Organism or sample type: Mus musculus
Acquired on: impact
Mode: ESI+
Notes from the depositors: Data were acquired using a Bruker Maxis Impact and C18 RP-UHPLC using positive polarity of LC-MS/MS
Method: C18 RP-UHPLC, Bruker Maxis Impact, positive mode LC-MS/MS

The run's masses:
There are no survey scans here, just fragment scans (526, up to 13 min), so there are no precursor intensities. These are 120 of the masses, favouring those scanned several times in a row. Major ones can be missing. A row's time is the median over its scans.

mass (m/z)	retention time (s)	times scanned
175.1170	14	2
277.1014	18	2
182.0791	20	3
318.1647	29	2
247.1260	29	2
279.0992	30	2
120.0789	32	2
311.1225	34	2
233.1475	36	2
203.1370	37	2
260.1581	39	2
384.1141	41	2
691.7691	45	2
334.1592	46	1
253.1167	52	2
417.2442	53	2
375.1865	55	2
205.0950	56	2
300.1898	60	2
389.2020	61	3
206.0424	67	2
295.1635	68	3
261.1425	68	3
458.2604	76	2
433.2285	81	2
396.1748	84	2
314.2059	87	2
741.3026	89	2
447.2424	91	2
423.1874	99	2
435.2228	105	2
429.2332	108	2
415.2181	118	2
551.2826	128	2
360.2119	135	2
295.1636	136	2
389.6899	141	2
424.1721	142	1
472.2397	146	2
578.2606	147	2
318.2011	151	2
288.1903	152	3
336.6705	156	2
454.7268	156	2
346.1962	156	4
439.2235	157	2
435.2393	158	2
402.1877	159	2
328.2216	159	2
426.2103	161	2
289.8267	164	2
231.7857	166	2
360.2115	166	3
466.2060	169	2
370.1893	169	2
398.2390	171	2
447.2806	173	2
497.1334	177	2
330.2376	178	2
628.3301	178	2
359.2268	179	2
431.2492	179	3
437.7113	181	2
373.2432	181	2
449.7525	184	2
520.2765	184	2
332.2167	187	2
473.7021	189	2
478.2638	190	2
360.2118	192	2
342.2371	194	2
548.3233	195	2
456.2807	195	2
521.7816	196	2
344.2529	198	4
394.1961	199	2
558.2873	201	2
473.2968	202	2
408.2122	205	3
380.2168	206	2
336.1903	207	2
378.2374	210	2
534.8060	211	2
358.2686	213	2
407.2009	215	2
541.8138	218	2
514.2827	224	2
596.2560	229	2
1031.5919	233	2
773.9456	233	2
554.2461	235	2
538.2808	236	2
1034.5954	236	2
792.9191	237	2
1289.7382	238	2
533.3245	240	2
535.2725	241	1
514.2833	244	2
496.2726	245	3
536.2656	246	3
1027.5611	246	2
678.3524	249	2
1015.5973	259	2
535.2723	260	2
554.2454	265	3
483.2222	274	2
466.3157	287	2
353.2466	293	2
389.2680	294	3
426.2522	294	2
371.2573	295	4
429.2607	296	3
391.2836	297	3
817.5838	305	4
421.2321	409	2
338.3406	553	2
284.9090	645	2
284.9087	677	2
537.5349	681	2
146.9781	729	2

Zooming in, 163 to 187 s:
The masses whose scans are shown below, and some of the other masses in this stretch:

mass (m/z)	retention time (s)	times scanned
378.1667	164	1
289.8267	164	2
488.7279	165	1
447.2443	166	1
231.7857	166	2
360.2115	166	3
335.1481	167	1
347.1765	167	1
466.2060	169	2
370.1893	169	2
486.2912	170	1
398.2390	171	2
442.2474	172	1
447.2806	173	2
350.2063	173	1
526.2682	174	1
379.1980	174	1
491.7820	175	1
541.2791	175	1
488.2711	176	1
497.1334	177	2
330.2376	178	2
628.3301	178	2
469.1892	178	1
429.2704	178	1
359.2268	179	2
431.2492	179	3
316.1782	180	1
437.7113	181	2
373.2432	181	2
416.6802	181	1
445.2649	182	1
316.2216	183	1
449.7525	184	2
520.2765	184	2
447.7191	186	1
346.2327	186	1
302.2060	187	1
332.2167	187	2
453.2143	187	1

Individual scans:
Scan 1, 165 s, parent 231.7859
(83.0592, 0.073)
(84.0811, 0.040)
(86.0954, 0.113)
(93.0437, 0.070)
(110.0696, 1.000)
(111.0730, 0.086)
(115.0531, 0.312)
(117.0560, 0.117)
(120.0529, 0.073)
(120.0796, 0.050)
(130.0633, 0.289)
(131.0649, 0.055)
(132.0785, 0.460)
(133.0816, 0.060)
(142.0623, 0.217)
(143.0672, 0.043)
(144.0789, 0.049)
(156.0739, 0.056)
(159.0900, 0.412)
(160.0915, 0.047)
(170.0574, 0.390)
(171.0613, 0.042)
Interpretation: Not annotated.

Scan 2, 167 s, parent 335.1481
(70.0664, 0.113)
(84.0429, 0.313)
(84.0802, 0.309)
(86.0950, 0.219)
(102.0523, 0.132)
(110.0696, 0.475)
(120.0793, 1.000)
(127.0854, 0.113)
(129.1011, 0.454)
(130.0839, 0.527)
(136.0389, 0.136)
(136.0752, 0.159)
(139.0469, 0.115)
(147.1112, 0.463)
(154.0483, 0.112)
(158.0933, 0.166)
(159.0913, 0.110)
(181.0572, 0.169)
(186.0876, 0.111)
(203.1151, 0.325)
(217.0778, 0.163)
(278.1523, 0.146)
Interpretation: Small ions: 136.0752 C8H10NO+, 86.0950 C5H12N+, 84.0802 C5H10N+. Often a marker: 136.0752 (tyrosine immonium), 86.0950 (leucine or isoleucine immonium), 84.0802 (lysine or pipecolate immonium); isomers are possible.

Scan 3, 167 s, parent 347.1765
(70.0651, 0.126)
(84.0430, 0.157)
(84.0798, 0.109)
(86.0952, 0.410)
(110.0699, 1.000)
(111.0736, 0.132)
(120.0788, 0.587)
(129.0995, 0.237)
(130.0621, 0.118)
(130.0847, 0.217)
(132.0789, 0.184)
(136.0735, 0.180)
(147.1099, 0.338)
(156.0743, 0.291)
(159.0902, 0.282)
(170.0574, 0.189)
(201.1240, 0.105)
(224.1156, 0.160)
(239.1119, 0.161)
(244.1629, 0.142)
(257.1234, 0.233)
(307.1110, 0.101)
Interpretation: Small ions: 86.0952 C5H12N+, 84.0798 C5H10N+, 70.0651 C4H8N+. Often a marker: 86.0952 (leucine or isoleucine immonium); isomers are possible.

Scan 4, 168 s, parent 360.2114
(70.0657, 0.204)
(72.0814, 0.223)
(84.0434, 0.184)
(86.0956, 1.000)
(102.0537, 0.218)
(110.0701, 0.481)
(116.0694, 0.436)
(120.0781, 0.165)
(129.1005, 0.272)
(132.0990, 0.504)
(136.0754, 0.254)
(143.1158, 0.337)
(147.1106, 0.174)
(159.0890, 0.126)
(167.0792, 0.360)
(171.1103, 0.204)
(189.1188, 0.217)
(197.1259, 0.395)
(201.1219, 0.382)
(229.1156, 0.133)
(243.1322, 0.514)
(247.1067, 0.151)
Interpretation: Ion C16H30N3O6+, likely [M+H]+ of C16H29N3O6; structure open. Estimated probability 0.94.
Chance of each structure for C16H29N3O6 [M+H]+: Val-Glu-Leu, CC(C)CC(NC(=O)C(CCC(=O)O)NC(=O)C(N)C(C)C)C(=O)O (0.11); Glu-Leu-Val, CC(C)CC(NC(=O)C(N)CCC(=O)O)C(=O)NC(C(=O)O)C(C)C (0.06); Val-Glu-Ile, CCC(C)C(NC(=O)C(CCC(=O)O)NC(=O)C(N)C(C)C)C(=O)O (0.06); Glu-Val-Leu, CC(C)CC(NC(=O)C(NC(=O)C(N)CCC(=O)O)C(C)C)C(=O)O (0.04); Glu-Ile-Val, CCC(C)C(NC(=O)C(N)CCC(=O)O)C(=O)NC(C(=O)O)C(C)C (0.03); not listed (0.70)
Assigned peaks: m/z 247.1067 C13H15N2O3+; m/z 243.1322 C11H19N2O4+; m/z 229.1156 C10H17N2O4+; m/z 201.1219 C9H17N2O3+; m/z 197.1259 C10H17N2O2+; m/z 171.1103 C8H15N2O2+; m/z 167.0792 C8H11N2O2+; m/z 159.0890 C10H11N2+; m/z 147.1106 C6H15N2O2+; m/z 143.1158 C7H15N2O+; m/z 136.0754 C8H10NO+; m/z 129.1005 C6H13N2O+; m/z 116.0694 C5H10NO2+; m/z 110.0701 C5H8N3+; m/z 102.0537 C4H8NO2+; m/z 86.0956 C5H12N+; m/z 84.0434 C4H6NO+

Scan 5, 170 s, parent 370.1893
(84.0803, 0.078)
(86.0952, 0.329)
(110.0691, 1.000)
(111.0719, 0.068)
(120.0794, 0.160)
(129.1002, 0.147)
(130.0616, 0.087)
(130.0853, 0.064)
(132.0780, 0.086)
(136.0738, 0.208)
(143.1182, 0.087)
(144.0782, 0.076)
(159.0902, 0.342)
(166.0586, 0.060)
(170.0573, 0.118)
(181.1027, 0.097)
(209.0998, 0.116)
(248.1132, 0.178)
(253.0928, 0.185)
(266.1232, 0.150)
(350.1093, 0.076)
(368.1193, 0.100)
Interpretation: Small ions: 86.0952 C5H12N+, 84.0803 C5H10N+. Often a marker: 86.0952 (leucine or isoleucine immonium); isomers are possible.

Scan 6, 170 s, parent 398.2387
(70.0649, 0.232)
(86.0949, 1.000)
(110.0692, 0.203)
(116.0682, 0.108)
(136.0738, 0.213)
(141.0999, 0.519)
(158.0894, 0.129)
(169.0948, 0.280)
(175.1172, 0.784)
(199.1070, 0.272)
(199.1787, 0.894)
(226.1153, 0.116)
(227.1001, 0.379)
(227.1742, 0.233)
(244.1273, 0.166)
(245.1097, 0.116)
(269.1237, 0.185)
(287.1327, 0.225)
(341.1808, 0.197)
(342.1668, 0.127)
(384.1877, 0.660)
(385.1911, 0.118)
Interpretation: Small ions: 116.0682 C5H10NO2+, 86.0949 C5H12N+, 70.0649 C4H8N+. Often a marker: 86.0949 (leucine or isoleucine immonium), 70.0649 (proline immonium); isomers are possible.

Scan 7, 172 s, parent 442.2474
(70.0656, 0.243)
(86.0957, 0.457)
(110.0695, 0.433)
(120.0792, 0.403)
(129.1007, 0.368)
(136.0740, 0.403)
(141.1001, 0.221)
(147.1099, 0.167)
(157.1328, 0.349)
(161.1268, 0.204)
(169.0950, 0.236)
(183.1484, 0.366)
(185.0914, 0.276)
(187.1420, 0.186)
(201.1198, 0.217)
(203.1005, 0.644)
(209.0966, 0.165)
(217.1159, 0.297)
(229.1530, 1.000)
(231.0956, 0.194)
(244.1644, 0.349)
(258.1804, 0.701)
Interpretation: Small ions: 157.1328 C8H17N2O+, 86.0957 C5H12N+, 70.0656 C4H8N+. Often a marker: 86.0957 (leucine or isoleucine immonium), 70.0656 (proline immonium); isomers are possible.

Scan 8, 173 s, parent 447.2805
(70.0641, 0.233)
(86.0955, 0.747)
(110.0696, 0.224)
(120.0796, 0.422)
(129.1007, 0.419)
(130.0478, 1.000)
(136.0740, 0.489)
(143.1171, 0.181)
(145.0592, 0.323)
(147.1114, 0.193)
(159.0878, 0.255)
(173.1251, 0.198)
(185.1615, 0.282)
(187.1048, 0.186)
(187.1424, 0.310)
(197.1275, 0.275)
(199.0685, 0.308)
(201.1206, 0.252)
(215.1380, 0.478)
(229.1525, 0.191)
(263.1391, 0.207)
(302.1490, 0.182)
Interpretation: Ion C20H39N4O7+, likely [M+H]+ of C20H38N4O7; structure open. This scan alone may not settle the call. Estimated probability 0.88.
Assigned peaks: m/z 302.1490 C18H22O4+•; m/z 229.1525 C11H21N2O3+; m/z 215.1380 C10H19N2O3+; m/z 201.1206 C9H17N2O3+; m/z 199.0685 C8H11N2O4+; m/z 197.1275 C10H17N2O2+; m/z 187.1424 C9H19N2O2+; m/z 187.1048 C8H15N2O3+; m/z 147.1114 C6H15N2O2+; m/z 145.0592 C5H9N2O3+; m/z 143.1171 C7H15N2O+; m/z 136.0740 C8H10NO+; m/z 130.0478 C5H8NO3+; m/z 129.1007 C6H13N2O+; m/z 110.0696 C5H8N3+; m/z 86.0955 C5H12N+; m/z 70.0641 C4H8N+

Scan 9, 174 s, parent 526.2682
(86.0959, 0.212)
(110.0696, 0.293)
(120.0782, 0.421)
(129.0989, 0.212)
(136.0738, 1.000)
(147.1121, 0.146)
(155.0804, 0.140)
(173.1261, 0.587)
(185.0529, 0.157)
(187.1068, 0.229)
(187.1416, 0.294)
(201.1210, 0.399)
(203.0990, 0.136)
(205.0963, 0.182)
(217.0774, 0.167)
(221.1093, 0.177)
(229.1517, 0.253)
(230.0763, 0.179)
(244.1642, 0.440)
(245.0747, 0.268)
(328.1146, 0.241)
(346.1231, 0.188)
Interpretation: Small ions: 86.0959 C5H12N+. Often a marker: 86.0959 (leucine or isoleucine immonium); isomers are possible.

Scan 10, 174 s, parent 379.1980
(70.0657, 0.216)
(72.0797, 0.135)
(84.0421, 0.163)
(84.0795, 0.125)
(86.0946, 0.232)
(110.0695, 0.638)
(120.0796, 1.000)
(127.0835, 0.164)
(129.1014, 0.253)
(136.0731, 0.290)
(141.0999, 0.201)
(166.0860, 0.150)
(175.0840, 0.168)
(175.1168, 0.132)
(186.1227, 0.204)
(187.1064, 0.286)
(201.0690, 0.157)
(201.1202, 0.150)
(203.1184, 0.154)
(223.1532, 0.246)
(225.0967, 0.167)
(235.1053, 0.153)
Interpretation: Small ions: 86.0946 C5H12N+, 84.0795 C5H10N+, 72.0797 C4H10N+. Often a marker: 86.0946 (leucine or isoleucine immonium); isomers are possible.

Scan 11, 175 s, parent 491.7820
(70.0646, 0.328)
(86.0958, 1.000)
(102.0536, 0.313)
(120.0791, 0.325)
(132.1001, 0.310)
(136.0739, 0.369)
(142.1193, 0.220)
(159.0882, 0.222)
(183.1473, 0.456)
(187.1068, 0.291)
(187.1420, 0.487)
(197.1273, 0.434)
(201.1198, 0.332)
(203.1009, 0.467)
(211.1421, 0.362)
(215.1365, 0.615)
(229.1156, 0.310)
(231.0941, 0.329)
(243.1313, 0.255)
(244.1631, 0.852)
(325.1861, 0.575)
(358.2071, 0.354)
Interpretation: Small ions: 102.0536 C4H8NO2+, 86.0958 C5H12N+, 70.0646 C4H8N+. Often a marker: 86.0958 (leucine or isoleucine immonium), 70.0646 (proline immonium); isomers are possible.

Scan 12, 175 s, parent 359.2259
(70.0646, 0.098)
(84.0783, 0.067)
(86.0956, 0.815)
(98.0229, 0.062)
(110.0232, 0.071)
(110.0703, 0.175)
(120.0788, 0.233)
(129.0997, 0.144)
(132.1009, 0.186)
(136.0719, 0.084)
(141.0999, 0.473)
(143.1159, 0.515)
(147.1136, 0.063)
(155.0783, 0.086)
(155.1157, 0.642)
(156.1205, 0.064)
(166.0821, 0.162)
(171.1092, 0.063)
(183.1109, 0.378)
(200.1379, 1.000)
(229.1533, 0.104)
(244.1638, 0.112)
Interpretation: Tentatively Asn-Ile-Leu, CCC(C)C(NC(=O)C(N)CC(N)=O)C(=O)NC(CC(C)C)C(=O)O or a related isomer (C16H30N4O5, [M+H]+). Estimated probability 0.52.
Assigned peaks: m/z 244.1638 C11H22N3O3+; m/z 229.1533 C11H21N2O3+; m/z 200.1379 C9H18N3O2+; m/z 183.1109 C9H15N2O2+; m/z 155.1157 C8H15N2O+; m/z 143.1159 C7H15N2O+; m/z 141.0999 C7H13N2O+; m/z 132.1009 C6H14NO2+; m/z 129.0997 C6H13N2O+; m/z 110.0703 C5H8N3+; m/z 110.0232 C5H4NO2+; m/z 98.0229 C4H4NO2+; m/z 86.0956 C5H12N+; m/z 70.0646 C4H8N+

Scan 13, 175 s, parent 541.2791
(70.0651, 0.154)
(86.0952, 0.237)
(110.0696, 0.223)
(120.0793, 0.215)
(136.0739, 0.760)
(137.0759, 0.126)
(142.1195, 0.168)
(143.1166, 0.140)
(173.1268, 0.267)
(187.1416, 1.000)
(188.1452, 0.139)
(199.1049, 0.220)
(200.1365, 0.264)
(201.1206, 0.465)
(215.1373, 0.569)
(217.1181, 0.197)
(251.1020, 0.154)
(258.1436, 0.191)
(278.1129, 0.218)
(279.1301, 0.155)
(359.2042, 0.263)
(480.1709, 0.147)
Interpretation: Tentative composition C24H41N6O6S+. Another ion of the same compound would help confirm this. Estimated probability 0.60.
Assigned peaks: m/z 279.1301 C14H19N2O4+; m/z 217.1181 C10H13N6+; m/z 215.1373 C10H19N2O3+; m/z 201.1206 C9H17N2O3+; m/z 200.1365 C9H18N3O2+; m/z 199.1049 C9H15N2O3+; m/z 187.1416 C9H19N2O2+; m/z 173.1268 C8H17N2O2+; m/z 143.1166 C7H15N2O+; m/z 136.0739 C8H10NO+; m/z 110.0696 C5H8N3+; m/z 86.0952 C5H12N+; m/z 70.0651 C4H8N+

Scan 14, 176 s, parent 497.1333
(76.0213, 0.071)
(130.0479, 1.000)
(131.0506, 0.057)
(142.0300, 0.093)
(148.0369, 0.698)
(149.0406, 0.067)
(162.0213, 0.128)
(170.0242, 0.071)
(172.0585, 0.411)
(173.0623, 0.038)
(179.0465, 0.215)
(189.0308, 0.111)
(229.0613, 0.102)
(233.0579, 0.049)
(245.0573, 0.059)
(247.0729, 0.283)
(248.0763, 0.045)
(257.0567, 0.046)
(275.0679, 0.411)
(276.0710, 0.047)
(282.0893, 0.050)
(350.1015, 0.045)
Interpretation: Ion C20H25N4O9S+, likely [M+H]+ of C20H24N4O9S; structure open. Estimated probability 0.81. Class: Carboxylic acids and derivatives.
Chance of each structure for C20H24N4O9S [M+H]+: CC(=O)NC(CCC(=O)NC(CSC(=O)c1ccccc1NC=O)C(=O)NCC(=O)O)C(=O)O (in silico) (0.10); not listed (0.90)
Assigned peaks: m/z 350.1015 C17H20NO5S+; m/z 172.0585 C7H10NO4+; m/z 162.0213 C5H8NO3S+; m/z 148.0369 C8H6NO2+; m/z 142.0300 C6H8NOS+; m/z 130.0479 C5H8NO3+; m/z 76.0213 C2H6NS+

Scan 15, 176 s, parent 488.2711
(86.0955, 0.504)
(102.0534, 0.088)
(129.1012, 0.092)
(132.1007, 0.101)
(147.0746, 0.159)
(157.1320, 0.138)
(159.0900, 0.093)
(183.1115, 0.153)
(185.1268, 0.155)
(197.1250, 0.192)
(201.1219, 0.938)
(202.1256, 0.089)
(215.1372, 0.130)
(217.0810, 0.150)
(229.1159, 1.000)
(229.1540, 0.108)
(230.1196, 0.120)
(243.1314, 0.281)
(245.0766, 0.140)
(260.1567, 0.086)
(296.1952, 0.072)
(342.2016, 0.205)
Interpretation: Tentative composition C21H38N5O8+. Estimated probability 0.69.
Assigned peaks: m/z 260.1567 C11H22N3O4+; m/z 243.1314 C11H19N2O4+; m/z 229.1540 C11H21N2O3+; m/z 229.1159 C10H17N2O4+; m/z 217.0810 C8H13N2O5+; m/z 215.1372 C10H19N2O3+; m/z 201.1219 C9H17N2O3+; m/z 185.1268 C9H17N2O2+; m/z 183.1115 C9H15N2O2+; m/z 159.0900 C10H11N2+; m/z 157.1320 C8H17N2O+; m/z 147.0746 C5H11N2O3+; m/z 132.1007 C6H14NO2+; m/z 129.1012 C6H13N2O+; m/z 102.0534 C4H8NO2+; m/z 86.0955 C5H12N+

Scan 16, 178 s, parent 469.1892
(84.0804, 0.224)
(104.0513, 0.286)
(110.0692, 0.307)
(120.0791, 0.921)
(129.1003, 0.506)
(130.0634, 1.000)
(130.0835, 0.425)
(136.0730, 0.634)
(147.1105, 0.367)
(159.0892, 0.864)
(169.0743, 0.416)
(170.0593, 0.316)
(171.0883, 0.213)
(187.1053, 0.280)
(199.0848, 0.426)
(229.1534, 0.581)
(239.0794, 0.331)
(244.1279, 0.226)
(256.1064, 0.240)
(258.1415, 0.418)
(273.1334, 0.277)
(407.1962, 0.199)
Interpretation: Small ions: 147.1105 C6H15N2O2+, 130.0634 C9H8N+, 84.0804 C5H10N+. Often a marker: 130.0634 (indole methylene), 84.0804 (lysine or pipecolate immonium); isomers are possible. Formula candidates: C24H29N4O4S+ 0.48; C20H29N4O9+ 0.09.

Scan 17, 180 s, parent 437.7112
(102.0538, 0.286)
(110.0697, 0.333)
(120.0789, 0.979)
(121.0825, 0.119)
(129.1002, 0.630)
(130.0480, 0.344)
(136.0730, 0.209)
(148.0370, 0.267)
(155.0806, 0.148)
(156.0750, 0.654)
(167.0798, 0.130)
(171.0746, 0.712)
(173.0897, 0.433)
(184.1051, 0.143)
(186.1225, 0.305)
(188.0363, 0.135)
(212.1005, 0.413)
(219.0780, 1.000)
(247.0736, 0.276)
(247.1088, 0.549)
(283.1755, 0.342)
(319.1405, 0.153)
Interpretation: Small ions: 102.0538 C4H8NO2+.

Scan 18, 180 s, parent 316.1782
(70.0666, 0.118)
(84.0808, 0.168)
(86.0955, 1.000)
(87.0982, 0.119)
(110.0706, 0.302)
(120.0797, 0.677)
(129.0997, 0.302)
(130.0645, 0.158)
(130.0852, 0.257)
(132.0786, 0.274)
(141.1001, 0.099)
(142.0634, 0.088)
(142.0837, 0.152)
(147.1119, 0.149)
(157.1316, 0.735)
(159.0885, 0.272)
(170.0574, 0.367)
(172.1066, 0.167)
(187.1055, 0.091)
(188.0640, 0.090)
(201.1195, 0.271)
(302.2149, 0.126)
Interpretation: Small ions: 142.0634 C10H8N+, 130.0645 C9H8N+, 86.0955 C5H12N+, 84.0808 C5H10N+. Often a marker: 130.0645 (indole methylene), 86.0955 (leucine or isoleucine immonium), 84.0808 (lysine or pipecolate immonium); isomers are possible.

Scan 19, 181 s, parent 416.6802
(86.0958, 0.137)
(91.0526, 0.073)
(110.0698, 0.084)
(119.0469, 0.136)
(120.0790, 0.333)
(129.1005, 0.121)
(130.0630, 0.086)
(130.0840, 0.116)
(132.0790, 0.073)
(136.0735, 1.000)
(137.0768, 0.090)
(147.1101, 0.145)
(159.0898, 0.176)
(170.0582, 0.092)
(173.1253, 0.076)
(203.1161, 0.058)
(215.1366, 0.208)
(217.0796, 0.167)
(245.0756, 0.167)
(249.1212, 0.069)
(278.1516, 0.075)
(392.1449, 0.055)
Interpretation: Small ions: 159.0898 C10H11N2+, 132.0790 C9H10N+, 86.0958 C5H12N+. Often a marker: 159.0898 (tryptophan immonium); isomers are possible.

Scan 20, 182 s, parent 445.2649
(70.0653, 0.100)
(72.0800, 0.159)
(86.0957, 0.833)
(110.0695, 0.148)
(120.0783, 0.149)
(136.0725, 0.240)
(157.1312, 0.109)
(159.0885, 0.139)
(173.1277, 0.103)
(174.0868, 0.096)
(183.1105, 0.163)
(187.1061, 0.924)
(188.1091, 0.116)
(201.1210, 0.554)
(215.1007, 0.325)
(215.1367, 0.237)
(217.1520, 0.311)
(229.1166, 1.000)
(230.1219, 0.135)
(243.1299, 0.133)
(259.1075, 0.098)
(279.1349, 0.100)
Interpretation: Ion C20H37N4O7+, likely [M+H]+ of C20H36N4O7; structure open. Estimated probability 0.79.
Assigned peaks: m/z 243.1299 C11H19N2O4+; m/z 229.1166 C10H17N2O4+; m/z 217.1520 C10H21N2O3+; m/z 215.1367 C10H19N2O3+; m/z 215.1007 C9H15N2O4+; m/z 201.1210 C9H17N2O3+; m/z 187.1061 C8H15N2O3+; m/z 183.1105 C9H15N2O2+; m/z 173.1277 C8H17N2O2+; m/z 157.1312 C8H17N2O+; m/z 110.0695 C5H8N3+; m/z 86.0957 C5H12N+; m/z 72.0800 C4H10N+; m/z 70.0653 C4H8N+

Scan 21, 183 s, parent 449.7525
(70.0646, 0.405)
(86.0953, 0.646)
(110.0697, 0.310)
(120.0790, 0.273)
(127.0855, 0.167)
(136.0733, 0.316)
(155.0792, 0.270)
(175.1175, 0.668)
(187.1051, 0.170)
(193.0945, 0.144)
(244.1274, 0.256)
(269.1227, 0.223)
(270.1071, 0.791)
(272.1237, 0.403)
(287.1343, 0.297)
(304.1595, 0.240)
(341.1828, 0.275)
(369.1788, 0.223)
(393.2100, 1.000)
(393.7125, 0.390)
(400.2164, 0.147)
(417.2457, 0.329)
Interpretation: Small ions: 86.0953 C5H12N+, 70.0646 C4H8N+. Often a marker: 86.0953 (leucine or isoleucine immonium), 70.0646 (proline immonium); isomers are possible.

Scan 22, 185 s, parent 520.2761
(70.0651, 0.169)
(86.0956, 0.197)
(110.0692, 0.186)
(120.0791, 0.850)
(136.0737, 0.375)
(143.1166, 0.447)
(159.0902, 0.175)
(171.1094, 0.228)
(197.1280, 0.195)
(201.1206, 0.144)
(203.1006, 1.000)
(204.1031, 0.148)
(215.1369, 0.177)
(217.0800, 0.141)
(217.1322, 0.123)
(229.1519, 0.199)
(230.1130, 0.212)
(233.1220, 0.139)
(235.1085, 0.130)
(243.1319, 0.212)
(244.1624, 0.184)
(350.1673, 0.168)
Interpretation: Ion C25H38N5O7+, likely [M+H]+ of C25H37N5O7; structure open. Estimated probability 0.90. Class: Polypeptides. This scan alone may not settle the call.
Assigned peaks: m/z 350.1673 C17H24N3O5+; m/z 244.1624 C11H22N3O3+; m/z 243.1319 C11H19N2O4+; m/z 235.1085 C17H15O+; m/z 233.1220 C8H17N4O4+; m/z 229.1519 C11H21N2O3+; m/z 217.1322 C13H17N2O+; m/z 217.0800 C8H13N2O5+; m/z 215.1369 C10H19N2O3+; m/z 203.1006 C8H15N2O4+; m/z 201.1206 C9H17N2O3+; m/z 197.1280 C10H17N2O2+; m/z 159.0902 C10H11N2+; m/z 143.1166 C7H15N2O+; m/z 136.0737 C8H10NO+; m/z 110.0692 C5H8N3+; m/z 86.0956 C5H12N+; m/z 70.0651 C4H8N+

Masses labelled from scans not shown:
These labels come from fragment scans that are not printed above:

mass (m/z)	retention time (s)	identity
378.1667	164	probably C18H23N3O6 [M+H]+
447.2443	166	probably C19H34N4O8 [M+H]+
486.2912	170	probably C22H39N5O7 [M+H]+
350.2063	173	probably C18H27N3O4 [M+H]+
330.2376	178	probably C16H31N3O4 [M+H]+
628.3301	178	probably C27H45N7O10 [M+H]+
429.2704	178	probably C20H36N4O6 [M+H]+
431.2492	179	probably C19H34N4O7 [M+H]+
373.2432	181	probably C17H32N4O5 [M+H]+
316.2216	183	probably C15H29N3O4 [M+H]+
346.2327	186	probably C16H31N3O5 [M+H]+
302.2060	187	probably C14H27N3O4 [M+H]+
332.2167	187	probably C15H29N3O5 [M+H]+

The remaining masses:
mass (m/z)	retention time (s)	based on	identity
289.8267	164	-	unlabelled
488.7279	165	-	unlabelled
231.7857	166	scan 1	unlabelled
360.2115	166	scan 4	probably C16H29N3O6 [M+H]+
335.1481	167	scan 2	unlabelled
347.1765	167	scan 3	unlabelled
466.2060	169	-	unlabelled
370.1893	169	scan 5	unlabelled
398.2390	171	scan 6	unlabelled
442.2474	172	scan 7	unlabelled
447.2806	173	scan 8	probably C20H38N4O7 [M+H]+
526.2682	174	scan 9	unlabelled
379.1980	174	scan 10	unlabelled
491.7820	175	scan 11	unlabelled
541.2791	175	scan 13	tentatively C24H41N6O6S+
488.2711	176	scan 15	tentatively C21H38N5O8+
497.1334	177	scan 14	probably C20H24N4O9S [M+H]+
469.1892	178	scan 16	unlabelled
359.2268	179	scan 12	tentatively Asn-Ile-Leu or an isomer, C16H30N4O5 [M+H]+
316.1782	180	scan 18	unlabelled
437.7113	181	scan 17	unlabelled
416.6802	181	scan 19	unlabelled
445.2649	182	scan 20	probably C20H36N4O7 [M+H]+
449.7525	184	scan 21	unlabelled
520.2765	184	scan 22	probably C25H37N5O7 [M+H]+
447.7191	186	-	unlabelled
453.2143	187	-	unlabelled